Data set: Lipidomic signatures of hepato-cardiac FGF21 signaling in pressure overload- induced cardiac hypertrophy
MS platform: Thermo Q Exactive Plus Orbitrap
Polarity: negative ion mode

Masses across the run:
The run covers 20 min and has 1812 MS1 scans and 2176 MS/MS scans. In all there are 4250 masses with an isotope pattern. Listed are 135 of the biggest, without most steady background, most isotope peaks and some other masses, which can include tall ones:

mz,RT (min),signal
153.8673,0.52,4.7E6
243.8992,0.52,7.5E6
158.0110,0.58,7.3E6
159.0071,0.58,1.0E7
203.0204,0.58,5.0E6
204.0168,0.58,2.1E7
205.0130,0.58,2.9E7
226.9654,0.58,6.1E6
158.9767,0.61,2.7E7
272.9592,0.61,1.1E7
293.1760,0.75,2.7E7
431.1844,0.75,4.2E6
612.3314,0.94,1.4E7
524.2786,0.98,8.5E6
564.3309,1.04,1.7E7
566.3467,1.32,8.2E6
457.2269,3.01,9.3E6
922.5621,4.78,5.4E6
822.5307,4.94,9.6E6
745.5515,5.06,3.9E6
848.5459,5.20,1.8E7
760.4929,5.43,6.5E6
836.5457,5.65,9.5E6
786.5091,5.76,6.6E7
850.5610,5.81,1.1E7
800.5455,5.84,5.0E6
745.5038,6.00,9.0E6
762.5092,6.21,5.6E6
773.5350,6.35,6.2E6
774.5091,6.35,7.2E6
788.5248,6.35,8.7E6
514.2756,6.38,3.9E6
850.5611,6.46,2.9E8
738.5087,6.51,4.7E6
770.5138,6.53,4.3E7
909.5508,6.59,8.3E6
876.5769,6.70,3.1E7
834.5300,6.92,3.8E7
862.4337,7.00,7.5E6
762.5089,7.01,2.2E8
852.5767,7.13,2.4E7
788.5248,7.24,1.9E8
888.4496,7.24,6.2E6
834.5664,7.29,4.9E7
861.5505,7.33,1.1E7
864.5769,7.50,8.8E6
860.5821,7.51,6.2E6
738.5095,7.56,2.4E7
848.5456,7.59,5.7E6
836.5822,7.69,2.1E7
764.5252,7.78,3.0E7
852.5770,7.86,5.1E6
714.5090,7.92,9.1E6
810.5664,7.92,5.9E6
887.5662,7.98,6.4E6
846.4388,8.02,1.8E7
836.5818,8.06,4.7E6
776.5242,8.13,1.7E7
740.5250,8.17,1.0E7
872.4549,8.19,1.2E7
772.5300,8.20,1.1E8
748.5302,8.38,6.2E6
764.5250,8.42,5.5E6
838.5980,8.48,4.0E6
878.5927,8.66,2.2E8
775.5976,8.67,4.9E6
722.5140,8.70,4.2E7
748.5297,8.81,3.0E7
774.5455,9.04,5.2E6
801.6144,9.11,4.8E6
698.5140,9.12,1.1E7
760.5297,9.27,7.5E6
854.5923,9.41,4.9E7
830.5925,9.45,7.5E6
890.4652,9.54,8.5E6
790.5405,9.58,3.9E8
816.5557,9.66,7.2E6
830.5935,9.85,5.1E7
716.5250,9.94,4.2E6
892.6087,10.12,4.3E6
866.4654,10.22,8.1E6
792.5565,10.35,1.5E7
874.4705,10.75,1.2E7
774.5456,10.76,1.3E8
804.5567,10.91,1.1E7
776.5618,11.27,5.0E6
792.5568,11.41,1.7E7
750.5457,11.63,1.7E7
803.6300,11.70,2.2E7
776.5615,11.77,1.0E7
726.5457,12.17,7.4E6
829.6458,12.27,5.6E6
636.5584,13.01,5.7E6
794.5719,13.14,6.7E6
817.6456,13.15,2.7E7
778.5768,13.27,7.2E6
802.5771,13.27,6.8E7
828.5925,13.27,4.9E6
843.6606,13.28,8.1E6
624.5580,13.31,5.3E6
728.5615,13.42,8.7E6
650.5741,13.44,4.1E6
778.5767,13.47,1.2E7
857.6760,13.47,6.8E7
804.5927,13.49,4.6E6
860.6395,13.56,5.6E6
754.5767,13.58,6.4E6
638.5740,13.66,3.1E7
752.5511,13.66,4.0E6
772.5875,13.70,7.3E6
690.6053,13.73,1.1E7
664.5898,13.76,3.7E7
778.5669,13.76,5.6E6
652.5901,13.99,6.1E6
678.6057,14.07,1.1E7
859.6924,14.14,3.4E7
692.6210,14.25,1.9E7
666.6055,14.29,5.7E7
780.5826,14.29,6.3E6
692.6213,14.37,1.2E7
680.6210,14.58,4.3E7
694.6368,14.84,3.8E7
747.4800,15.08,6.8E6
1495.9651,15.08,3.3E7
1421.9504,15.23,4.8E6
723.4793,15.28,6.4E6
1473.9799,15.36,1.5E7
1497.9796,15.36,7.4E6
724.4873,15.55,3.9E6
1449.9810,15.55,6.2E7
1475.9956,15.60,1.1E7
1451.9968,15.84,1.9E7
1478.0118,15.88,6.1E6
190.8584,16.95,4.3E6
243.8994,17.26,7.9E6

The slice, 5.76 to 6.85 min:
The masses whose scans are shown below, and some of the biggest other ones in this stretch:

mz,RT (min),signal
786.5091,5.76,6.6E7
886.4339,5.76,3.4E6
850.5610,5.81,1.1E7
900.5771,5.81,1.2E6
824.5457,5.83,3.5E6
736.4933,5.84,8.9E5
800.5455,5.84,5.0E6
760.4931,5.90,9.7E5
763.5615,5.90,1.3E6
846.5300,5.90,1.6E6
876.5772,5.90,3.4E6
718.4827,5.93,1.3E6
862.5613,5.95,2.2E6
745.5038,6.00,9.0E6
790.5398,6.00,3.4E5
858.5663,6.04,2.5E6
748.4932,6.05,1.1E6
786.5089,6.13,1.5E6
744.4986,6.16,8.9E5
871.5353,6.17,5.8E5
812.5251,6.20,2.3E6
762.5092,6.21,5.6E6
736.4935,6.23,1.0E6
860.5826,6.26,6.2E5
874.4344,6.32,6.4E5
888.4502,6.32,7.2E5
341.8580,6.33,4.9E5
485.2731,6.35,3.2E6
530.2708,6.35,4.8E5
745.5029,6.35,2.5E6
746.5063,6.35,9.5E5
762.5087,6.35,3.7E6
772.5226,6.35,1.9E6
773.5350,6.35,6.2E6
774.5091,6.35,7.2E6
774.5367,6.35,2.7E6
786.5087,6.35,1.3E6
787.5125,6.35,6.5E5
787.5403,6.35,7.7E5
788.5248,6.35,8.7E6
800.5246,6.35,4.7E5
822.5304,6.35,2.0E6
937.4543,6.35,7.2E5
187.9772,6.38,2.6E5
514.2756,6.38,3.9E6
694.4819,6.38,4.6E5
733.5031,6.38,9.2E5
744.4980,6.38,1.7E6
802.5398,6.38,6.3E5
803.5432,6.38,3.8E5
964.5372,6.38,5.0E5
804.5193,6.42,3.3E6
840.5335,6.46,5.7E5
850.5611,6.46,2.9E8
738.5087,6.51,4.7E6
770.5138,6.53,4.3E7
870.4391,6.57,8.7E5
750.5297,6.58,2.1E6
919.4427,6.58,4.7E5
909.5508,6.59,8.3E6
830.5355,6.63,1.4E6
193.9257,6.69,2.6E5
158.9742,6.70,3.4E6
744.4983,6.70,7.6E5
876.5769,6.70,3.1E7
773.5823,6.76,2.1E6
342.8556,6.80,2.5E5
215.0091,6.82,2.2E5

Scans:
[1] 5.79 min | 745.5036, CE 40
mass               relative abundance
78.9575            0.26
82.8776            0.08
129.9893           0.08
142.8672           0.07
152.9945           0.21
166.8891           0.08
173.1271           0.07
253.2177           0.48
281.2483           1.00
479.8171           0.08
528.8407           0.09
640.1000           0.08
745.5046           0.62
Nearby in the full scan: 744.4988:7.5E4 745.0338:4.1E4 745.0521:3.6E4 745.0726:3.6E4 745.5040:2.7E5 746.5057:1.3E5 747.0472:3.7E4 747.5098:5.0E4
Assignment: [M-H]- of PG 16:1_18:1, C40H75O10P (rule-based lipid annotation).
Fragment ions: 745.5046 = precursor | 281.2483 = C18H33O2- | 253.2177 = C16H29O2-

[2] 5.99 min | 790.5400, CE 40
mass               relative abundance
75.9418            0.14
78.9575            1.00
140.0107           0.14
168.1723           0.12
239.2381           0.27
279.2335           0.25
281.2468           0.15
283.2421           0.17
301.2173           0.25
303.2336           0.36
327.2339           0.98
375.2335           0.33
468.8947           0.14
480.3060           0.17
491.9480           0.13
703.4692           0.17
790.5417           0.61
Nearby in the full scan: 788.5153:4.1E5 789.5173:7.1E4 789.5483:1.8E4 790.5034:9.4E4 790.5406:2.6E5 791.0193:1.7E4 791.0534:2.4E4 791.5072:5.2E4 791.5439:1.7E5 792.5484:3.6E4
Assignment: Ion formula C45H77NO8P-; adduct and structure open. Estimated probability 0.93.
Fragment ions: 790.5417 = precursor | 703.4692 = C41H68O7P- (loss of C4H9NO) | 375.2335 = C26H31O2- | 303.2336 = C20H31O2- | 301.2173 = C20H29O2- | 283.2421 = C21H31- | 279.2335 = C18H31O2- | 239.2381 = C16H31O- | 140.0107 = C6H4O4-•

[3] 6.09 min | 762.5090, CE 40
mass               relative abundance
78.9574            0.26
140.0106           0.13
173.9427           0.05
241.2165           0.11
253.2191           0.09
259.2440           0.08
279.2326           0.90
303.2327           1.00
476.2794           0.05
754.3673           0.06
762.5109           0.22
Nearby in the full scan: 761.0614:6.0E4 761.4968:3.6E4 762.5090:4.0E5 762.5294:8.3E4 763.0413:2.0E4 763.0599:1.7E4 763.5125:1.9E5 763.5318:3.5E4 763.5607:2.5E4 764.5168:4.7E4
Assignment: phosphatidylethanolamine; PE 18:2_20:4; C43H74NO8P; [M-H]-.
Fragment ions: 762.5109 = precursor | 303.2327 = C20H31O2- | 279.2326 = C18H31O2- | 241.2165 = C15H29O2- | 140.0106 = C6H4O4-•

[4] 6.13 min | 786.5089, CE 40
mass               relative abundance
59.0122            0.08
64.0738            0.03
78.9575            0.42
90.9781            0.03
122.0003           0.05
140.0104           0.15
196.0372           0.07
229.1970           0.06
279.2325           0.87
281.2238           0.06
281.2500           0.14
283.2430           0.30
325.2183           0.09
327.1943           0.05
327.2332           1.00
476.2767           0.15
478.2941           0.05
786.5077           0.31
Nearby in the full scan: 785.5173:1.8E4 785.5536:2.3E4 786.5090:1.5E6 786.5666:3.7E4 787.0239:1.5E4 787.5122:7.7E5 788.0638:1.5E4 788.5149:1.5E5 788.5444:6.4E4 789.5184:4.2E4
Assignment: [M-H]- of PE 18:2_22:6, C45H74NO8P (rule-based lipid annotation).
Fragment ions: 786.5077 = precursor | 478.2941 = C23H45NO7P- | 476.2767 = C23H43NO7P- | 327.2332 = C22H31O2- | 327.1943 = C14H32O6P- | 283.2430 = C21H31- | 279.2325 = C18H31O2- | 196.0372 = C5H11NO5P- | 140.0104 = C6H4O4-• | 122.0003 = C2H5NO3P-

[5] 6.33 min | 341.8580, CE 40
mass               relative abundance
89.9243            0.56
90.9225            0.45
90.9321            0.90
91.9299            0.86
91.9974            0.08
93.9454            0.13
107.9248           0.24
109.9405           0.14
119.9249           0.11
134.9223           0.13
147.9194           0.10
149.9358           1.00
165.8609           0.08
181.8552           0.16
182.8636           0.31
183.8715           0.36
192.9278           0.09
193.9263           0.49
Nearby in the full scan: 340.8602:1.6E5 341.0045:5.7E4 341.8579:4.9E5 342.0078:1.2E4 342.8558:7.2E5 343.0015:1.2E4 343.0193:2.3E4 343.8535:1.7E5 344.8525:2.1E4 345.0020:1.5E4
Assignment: Likely inorganic or metal-containing ion. Estimated probability 0.80.

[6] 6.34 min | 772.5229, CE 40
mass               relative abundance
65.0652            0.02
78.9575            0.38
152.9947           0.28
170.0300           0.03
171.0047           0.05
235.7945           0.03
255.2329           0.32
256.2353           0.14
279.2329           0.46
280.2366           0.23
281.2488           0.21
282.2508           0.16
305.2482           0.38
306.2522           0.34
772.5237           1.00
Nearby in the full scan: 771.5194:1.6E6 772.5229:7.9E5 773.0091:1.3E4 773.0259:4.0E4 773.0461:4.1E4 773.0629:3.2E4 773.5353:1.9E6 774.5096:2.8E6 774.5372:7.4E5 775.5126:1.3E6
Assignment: Probably PE O-40:9, C45H74NO7P, as [M-H]-. The selected precursor is its M+2 isotope peak. Estimated probability 0.84.

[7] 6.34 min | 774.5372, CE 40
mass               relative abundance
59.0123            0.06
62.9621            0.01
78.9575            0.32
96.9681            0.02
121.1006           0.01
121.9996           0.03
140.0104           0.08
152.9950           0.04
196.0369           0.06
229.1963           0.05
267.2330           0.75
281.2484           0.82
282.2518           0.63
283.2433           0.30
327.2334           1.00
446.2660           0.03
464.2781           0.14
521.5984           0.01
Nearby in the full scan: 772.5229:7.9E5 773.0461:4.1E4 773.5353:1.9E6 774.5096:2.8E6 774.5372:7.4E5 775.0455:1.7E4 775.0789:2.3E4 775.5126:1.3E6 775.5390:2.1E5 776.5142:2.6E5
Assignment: Best ion formula, uncertain: C42H78O10P-. The spectrum may be mixed.

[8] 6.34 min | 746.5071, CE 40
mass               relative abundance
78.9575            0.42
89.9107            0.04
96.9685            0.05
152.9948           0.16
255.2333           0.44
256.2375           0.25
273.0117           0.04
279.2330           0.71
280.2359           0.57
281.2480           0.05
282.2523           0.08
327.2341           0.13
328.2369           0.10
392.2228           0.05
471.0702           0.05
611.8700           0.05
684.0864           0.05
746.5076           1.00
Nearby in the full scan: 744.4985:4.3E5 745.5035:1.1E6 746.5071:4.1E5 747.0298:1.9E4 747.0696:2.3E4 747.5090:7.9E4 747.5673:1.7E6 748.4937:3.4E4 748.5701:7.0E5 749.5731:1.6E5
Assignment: Best ion formula, uncertain: C43H71NO7P-. The selected precursor is its M+2 isotope peak.

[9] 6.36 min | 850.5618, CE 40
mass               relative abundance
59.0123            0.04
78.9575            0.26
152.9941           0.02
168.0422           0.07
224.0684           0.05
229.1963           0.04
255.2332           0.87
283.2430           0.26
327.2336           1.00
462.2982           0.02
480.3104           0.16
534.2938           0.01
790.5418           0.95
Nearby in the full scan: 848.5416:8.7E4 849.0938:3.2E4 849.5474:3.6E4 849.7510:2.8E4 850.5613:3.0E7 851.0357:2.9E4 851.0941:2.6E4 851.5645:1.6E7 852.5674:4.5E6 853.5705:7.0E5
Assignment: PC 16:0_22:6, C46H80NO8P, [M+HCOO]-; phosphatidylcholine by its class-specific fragments.
Fragment ions: 327.2336 = C22H31O2- | 283.2430 = C21H31- | 255.2332 = C16H31O2- | 224.0684 = C7H15NO5P- | 168.0422 = C4H11NO4P-

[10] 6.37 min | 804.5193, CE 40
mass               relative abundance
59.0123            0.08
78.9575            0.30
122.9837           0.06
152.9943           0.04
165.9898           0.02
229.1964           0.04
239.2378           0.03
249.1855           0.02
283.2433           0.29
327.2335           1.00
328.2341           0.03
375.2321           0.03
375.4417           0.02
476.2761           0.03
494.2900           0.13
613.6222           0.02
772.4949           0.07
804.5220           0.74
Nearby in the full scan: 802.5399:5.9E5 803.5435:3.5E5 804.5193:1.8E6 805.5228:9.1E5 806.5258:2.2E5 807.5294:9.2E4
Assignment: Tentatively CCC=CCC=CCC=CCC=CCC=CCC=CCCC(=O)OC(COC(=O)CCCCCCCCCCCCCCC)COP(=O)(O)OCC(N)C(C)=O or a related isomer (C45H76NO9P, [M-H]-). Estimated probability 0.51.
Fragment ions: 804.5220 = precursor | 494.2900 = C30H40NO5- | 327.2335 = C22H31O2- | 283.2433 = C21H31-
Ranked candidates for C45H76NO9P [M-H]-: CCC=CCC=CCC=CCC=CCC=CCC=CCCC(=O)OC(COC(=O)CCCCCCCCCCCCCCC)COP(=O)(O)OCC(N)C(C)=O: 0.14 | CCC=CCC=CCC=CCC=CCC=CCC=CCCC(=O)OCC(COP(=O)(O)OCCNC(=O)CCCCCCCCCCCCCCC)OC(C)=O: 0.10 | something else: 0.76

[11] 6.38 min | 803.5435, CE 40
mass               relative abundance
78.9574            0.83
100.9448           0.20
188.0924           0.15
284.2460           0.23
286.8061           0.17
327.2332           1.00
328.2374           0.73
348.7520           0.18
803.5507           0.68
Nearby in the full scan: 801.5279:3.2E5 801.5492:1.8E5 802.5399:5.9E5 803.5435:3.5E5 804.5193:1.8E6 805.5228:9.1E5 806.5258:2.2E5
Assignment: Best ion formula, uncertain: C46H77NO8P-. The selected precursor is its M+1 isotope peak.

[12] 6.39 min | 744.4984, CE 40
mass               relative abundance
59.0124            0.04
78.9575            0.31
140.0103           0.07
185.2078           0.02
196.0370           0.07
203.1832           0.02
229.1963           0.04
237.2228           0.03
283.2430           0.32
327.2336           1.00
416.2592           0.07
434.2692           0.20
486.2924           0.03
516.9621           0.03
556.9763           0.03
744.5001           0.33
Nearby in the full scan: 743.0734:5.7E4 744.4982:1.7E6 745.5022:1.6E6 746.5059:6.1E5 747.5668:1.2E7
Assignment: Tentatively the lipid PE O-38:8 (C43H72NO7P, [M-H]-). Estimated probability 0.54.
Fragment ions: 744.5001 = precursor | 434.2692 = C28H36NO3- | 327.2336 = C22H31O2- | 283.2430 = C21H31- | 229.1963 = C17H25- | 196.0370 = C5H11NO5P-

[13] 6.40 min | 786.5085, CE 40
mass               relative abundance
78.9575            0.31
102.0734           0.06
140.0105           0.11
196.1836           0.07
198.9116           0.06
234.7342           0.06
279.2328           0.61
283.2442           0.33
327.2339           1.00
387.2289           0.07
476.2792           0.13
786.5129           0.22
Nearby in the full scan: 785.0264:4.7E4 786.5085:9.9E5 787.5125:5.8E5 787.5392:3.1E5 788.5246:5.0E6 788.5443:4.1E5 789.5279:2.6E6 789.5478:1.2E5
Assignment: The fragments point to phosphatidylethanolamine: PE 18:2_22:6, C45H74NO8P, [M-H]-.
Fragment ions: 786.5129 = precursor | 279.2328 = C18H31O2- | 140.0105 = C6H4O4-•

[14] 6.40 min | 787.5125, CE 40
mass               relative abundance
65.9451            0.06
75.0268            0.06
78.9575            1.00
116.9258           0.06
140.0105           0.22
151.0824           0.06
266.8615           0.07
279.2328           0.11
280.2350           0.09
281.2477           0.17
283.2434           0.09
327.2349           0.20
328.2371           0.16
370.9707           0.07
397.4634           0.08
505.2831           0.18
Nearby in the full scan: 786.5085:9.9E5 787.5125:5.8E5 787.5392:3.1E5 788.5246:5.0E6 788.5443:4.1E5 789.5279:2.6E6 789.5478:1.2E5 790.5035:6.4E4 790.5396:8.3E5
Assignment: Ion formula C45H73NO8P-; adduct and structure open. The selected precursor is its M+1 isotope peak.

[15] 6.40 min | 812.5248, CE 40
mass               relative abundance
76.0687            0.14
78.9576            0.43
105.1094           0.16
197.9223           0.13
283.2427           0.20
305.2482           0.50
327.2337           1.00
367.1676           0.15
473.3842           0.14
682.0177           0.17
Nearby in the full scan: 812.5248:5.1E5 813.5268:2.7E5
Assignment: Likely formula C47H76NO8P ([M-H]-, ion C47H75NO8P-). Estimated probability 0.96. Class: Glycerophospholipids.
Fragment ions: 367.1676 = C19H28O5P- | 305.2482 = C20H33O2- | 283.2427 = C21H31-

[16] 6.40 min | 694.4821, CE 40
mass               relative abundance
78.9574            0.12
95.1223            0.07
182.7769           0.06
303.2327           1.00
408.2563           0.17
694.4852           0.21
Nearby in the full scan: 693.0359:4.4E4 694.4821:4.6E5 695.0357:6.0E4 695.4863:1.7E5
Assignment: Likely formula C39H70NO7P ([M-H]-, ion C39H69NO7P-). Estimated probability 0.92. Class: Glycerophospholipids. A better scan would help confirm this.
Fragment ions: 694.4852 = precursor | 303.2327 = C20H31O2-

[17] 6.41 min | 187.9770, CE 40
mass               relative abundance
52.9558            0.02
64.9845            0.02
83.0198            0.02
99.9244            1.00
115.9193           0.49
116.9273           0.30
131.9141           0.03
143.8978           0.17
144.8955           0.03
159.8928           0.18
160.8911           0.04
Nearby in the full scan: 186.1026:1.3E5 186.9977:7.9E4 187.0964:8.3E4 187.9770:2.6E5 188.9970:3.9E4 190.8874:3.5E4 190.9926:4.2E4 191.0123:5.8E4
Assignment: Likely inorganic or metal-containing ion. Estimated probability 0.80.

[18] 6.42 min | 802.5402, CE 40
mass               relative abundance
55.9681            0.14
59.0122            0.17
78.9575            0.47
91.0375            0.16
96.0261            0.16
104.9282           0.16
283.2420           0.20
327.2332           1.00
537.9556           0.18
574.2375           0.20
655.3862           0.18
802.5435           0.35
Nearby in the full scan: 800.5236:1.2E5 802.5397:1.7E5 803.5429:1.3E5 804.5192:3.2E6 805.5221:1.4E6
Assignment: Best ion formula, uncertain: C46H77NO8P-. Much of the strong signal is not assigned to this ion.

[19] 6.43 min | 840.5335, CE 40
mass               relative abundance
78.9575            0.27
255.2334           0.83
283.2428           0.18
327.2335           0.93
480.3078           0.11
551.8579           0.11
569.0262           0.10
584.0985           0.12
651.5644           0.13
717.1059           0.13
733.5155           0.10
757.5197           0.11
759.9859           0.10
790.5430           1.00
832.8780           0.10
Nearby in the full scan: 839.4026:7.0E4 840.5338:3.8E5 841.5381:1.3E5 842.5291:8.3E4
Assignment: Appears at about the same time as scan 9, and together they fit one molecule, C46H80NO8P, as [M+HCOO]- there and [M+Cl]- here. So this ion is probably C46H80ClNO8P-.
Fragment ions: 757.5197 = C42H77ClNO6P-• | 480.3078 = C23H47NO7P- | 327.2335 = C22H31O2- | 283.2428 = C21H31- | 255.2334 = C16H31O2-

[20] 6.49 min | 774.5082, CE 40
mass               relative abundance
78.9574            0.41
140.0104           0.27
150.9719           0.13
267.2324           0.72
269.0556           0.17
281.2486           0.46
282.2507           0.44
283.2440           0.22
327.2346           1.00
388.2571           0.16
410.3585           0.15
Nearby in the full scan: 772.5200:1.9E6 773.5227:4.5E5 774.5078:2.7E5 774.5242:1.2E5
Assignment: [M-H]- of PE 17:1_22:6, C44H74NO8P (rule-based lipid annotation).
Fragment ions: 281.2486 = C18H33O2- | 267.2324 = C17H31O2- | 140.0104 = C6H4O4-•

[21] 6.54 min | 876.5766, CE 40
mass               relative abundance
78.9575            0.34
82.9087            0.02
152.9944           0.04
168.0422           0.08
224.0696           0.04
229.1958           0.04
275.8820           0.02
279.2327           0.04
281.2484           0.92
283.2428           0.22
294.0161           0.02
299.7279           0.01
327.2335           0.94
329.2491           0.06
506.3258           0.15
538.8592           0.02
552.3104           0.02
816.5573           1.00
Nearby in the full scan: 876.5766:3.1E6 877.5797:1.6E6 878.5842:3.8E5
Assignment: Level 3: PC 18:1_22:6 | C48H82NO8P | [M+HCOO]-. Double-bond positions are not determined.
Fragment ions: 329.2491 = C22H33O2- | 327.2335 = C22H31O2- | 283.2428 = C21H31- | 281.2484 = C18H33O2- | 279.2327 = C18H31O2- | 168.0422 = C4H11NO4P-

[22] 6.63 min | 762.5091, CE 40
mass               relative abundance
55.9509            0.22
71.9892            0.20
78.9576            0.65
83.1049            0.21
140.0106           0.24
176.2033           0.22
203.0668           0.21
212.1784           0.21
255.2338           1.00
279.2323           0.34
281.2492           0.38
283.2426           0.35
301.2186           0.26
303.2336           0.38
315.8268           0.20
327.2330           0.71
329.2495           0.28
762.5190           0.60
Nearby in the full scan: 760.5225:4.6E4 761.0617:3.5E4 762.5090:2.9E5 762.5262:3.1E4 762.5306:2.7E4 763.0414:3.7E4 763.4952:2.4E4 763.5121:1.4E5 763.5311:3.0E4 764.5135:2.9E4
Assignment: PE 38:6, C43H74NO8P, [M-H]-; phosphatidylethanolamine by its class-specific fragments.
Fragment ions: 327.2330 = C22H31O2- | 303.2336 = C20H31O2- | 283.2426 = C21H31- | 281.2492 = C18H33O2- | 279.2323 = C18H31O2- | 140.0106 = C6H4O4-•

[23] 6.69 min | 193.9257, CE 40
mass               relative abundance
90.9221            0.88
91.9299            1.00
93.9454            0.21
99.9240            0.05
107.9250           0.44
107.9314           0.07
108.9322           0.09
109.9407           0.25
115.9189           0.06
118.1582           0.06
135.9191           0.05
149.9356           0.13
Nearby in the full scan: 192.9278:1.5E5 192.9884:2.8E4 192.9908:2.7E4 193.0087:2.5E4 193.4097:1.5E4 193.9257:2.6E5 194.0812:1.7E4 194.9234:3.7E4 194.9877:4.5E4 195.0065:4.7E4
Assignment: Likely inorganic or metal-containing ion. Estimated probability 0.80.

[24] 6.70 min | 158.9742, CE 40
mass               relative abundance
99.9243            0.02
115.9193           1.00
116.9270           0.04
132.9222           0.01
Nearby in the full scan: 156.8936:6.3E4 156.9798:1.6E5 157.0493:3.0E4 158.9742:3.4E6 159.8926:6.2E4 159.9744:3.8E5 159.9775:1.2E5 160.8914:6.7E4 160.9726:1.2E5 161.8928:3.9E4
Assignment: Likely inorganic or metal-containing ion. Estimated probability 0.80.

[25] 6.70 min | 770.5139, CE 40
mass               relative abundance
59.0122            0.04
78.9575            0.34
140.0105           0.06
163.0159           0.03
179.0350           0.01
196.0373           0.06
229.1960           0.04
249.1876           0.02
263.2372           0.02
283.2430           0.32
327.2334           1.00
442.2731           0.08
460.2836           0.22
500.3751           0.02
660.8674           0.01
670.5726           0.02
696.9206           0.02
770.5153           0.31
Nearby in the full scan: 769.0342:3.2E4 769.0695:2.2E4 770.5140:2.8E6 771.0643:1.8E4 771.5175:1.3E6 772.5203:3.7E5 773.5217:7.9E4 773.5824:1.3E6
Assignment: Likely formula C45H74NO7P ([M-H]-, ion C45H73NO7P-). Estimated probability 1.00. Class: Glycerophospholipids.
Fragment ions: 770.5153 = precursor | 460.2836 = C23H43NO6P- | 442.2731 = C23H41NO5P- | 327.2334 = C22H31O2- | 283.2430 = C21H31- | 229.1960 = C17H25- | 196.0373 = C5H11NO5P-

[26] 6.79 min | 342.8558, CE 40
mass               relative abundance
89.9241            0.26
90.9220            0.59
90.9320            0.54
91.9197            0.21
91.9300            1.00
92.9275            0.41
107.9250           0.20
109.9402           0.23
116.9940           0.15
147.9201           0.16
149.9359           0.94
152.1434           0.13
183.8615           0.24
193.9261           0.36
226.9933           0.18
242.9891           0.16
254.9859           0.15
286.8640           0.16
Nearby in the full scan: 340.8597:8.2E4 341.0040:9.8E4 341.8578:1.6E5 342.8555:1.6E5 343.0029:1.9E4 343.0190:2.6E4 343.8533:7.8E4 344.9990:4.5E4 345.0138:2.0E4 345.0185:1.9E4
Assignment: Likely inorganic or metal-containing ion. Estimated probability 0.80.

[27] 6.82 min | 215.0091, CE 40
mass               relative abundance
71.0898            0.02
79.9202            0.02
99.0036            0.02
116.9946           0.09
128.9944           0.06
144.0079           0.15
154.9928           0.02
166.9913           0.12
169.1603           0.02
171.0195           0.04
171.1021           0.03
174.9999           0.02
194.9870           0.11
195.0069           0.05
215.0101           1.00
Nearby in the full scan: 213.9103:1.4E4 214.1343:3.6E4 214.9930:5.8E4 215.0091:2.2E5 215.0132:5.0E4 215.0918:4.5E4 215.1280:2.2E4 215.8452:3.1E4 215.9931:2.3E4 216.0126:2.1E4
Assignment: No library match. No confident formula. Precursor loses CO2 to 171.0195.

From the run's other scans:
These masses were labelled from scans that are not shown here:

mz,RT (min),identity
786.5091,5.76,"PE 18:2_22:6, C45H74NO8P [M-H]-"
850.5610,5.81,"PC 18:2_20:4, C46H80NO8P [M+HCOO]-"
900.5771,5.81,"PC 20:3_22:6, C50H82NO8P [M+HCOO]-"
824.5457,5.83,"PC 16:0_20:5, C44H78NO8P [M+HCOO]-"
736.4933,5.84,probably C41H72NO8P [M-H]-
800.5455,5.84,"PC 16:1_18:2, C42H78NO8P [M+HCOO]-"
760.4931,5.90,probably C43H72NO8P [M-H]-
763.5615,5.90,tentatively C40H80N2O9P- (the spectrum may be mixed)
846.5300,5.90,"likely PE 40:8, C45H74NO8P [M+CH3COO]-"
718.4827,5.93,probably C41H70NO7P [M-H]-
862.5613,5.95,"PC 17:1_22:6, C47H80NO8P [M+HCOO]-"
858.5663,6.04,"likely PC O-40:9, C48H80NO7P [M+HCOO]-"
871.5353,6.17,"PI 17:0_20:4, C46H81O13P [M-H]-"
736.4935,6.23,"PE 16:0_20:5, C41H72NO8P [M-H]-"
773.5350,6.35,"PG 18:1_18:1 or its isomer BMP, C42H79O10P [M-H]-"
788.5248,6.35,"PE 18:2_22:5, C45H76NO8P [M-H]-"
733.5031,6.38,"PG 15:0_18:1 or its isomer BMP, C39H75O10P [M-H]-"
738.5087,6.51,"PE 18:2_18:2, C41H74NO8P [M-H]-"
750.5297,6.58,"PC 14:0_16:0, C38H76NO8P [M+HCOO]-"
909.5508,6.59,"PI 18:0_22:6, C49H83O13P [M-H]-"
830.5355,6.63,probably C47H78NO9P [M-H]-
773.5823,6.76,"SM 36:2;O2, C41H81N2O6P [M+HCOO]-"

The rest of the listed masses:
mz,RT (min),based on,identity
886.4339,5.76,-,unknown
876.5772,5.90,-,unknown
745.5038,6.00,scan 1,"PG 16:1_18:1 or its isomer BMP, C40H75O10P [M-H]-"
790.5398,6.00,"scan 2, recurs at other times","C45H77NO8P- (perhaps background, or a peak's tail)"
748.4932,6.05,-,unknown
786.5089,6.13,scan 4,"PE 18:2_22:6, C45H74NO8P [M-H]-"
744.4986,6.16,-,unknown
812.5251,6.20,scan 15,probably C47H76NO8P [M-H]-
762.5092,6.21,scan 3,"PE 18:2_20:4, C43H74NO8P [M-H]-"
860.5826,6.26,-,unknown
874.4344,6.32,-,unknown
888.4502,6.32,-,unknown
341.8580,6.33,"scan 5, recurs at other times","probably an inorganic or metal-containing ion (perhaps background, or a peak's tail)"
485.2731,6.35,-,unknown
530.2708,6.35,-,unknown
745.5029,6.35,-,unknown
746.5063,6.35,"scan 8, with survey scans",probably an isotope peak of 745.5029
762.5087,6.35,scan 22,"PE 38:6, C43H74NO8P [M-H]-"
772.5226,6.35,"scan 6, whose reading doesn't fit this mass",unknown
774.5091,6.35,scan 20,"PE 17:1_22:6, C44H74NO8P [M-H]-"
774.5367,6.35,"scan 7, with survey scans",probably an isotope peak of 773.5350
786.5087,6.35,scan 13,"PE 18:2_22:6, C45H74NO8P [M-H]-"
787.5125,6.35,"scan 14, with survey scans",probably an isotope peak of 786.5087
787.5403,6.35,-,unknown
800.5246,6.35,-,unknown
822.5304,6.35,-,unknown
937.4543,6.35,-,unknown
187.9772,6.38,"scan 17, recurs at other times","probably an inorganic or metal-containing ion (perhaps background, or a peak's tail)"
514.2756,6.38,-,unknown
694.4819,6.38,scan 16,probably C39H70NO7P [M-H]-
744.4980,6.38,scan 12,"tentatively PE O-38:8, C43H72NO7P [M-H]-"
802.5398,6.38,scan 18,tentatively C46H77NO8P- (the spectrum may be mixed)
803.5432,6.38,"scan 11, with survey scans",probably an isotope peak of 802.5398
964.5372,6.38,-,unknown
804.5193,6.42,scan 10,"tentatively CCC=CCC=CCC=CCC=CCC=CCC=CCCC(=O)OC(COC(=O)CCCCCCCCCCCCCCC)COP(=O)(O)OCC(N)C(C)=O or an isomer, C45H76NO9P [M-H]-"
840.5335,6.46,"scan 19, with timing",probably [M+Cl]- of the molecule that gives 850.5611 (PC 16:0_22:6)
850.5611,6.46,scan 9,"PC 16:0_22:6, C46H80NO8P [M+HCOO]-"
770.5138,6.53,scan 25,probably C45H74NO7P [M-H]-
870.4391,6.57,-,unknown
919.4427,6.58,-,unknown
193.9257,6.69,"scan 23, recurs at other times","probably an inorganic or metal-containing ion (perhaps background, or a peak's tail)"
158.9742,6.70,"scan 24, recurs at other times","probably an inorganic or metal-containing ion (perhaps background, or a peak's tail)"
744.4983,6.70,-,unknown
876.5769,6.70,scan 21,"PC 18:1_22:6, C48H82NO8P [M+HCOO]-"
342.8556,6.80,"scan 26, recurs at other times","probably an inorganic or metal-containing ion (perhaps background, or a peak's tail)"
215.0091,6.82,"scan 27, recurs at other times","unknown (perhaps background, or a peak's tail)"

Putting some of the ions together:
- At 6.46 min, 2 masses probably come from one molecule, PC 16:0_22:6 (C46H80NO8P): 850.5611 [M+HCOO]- and 840.5335 [M+Cl]-.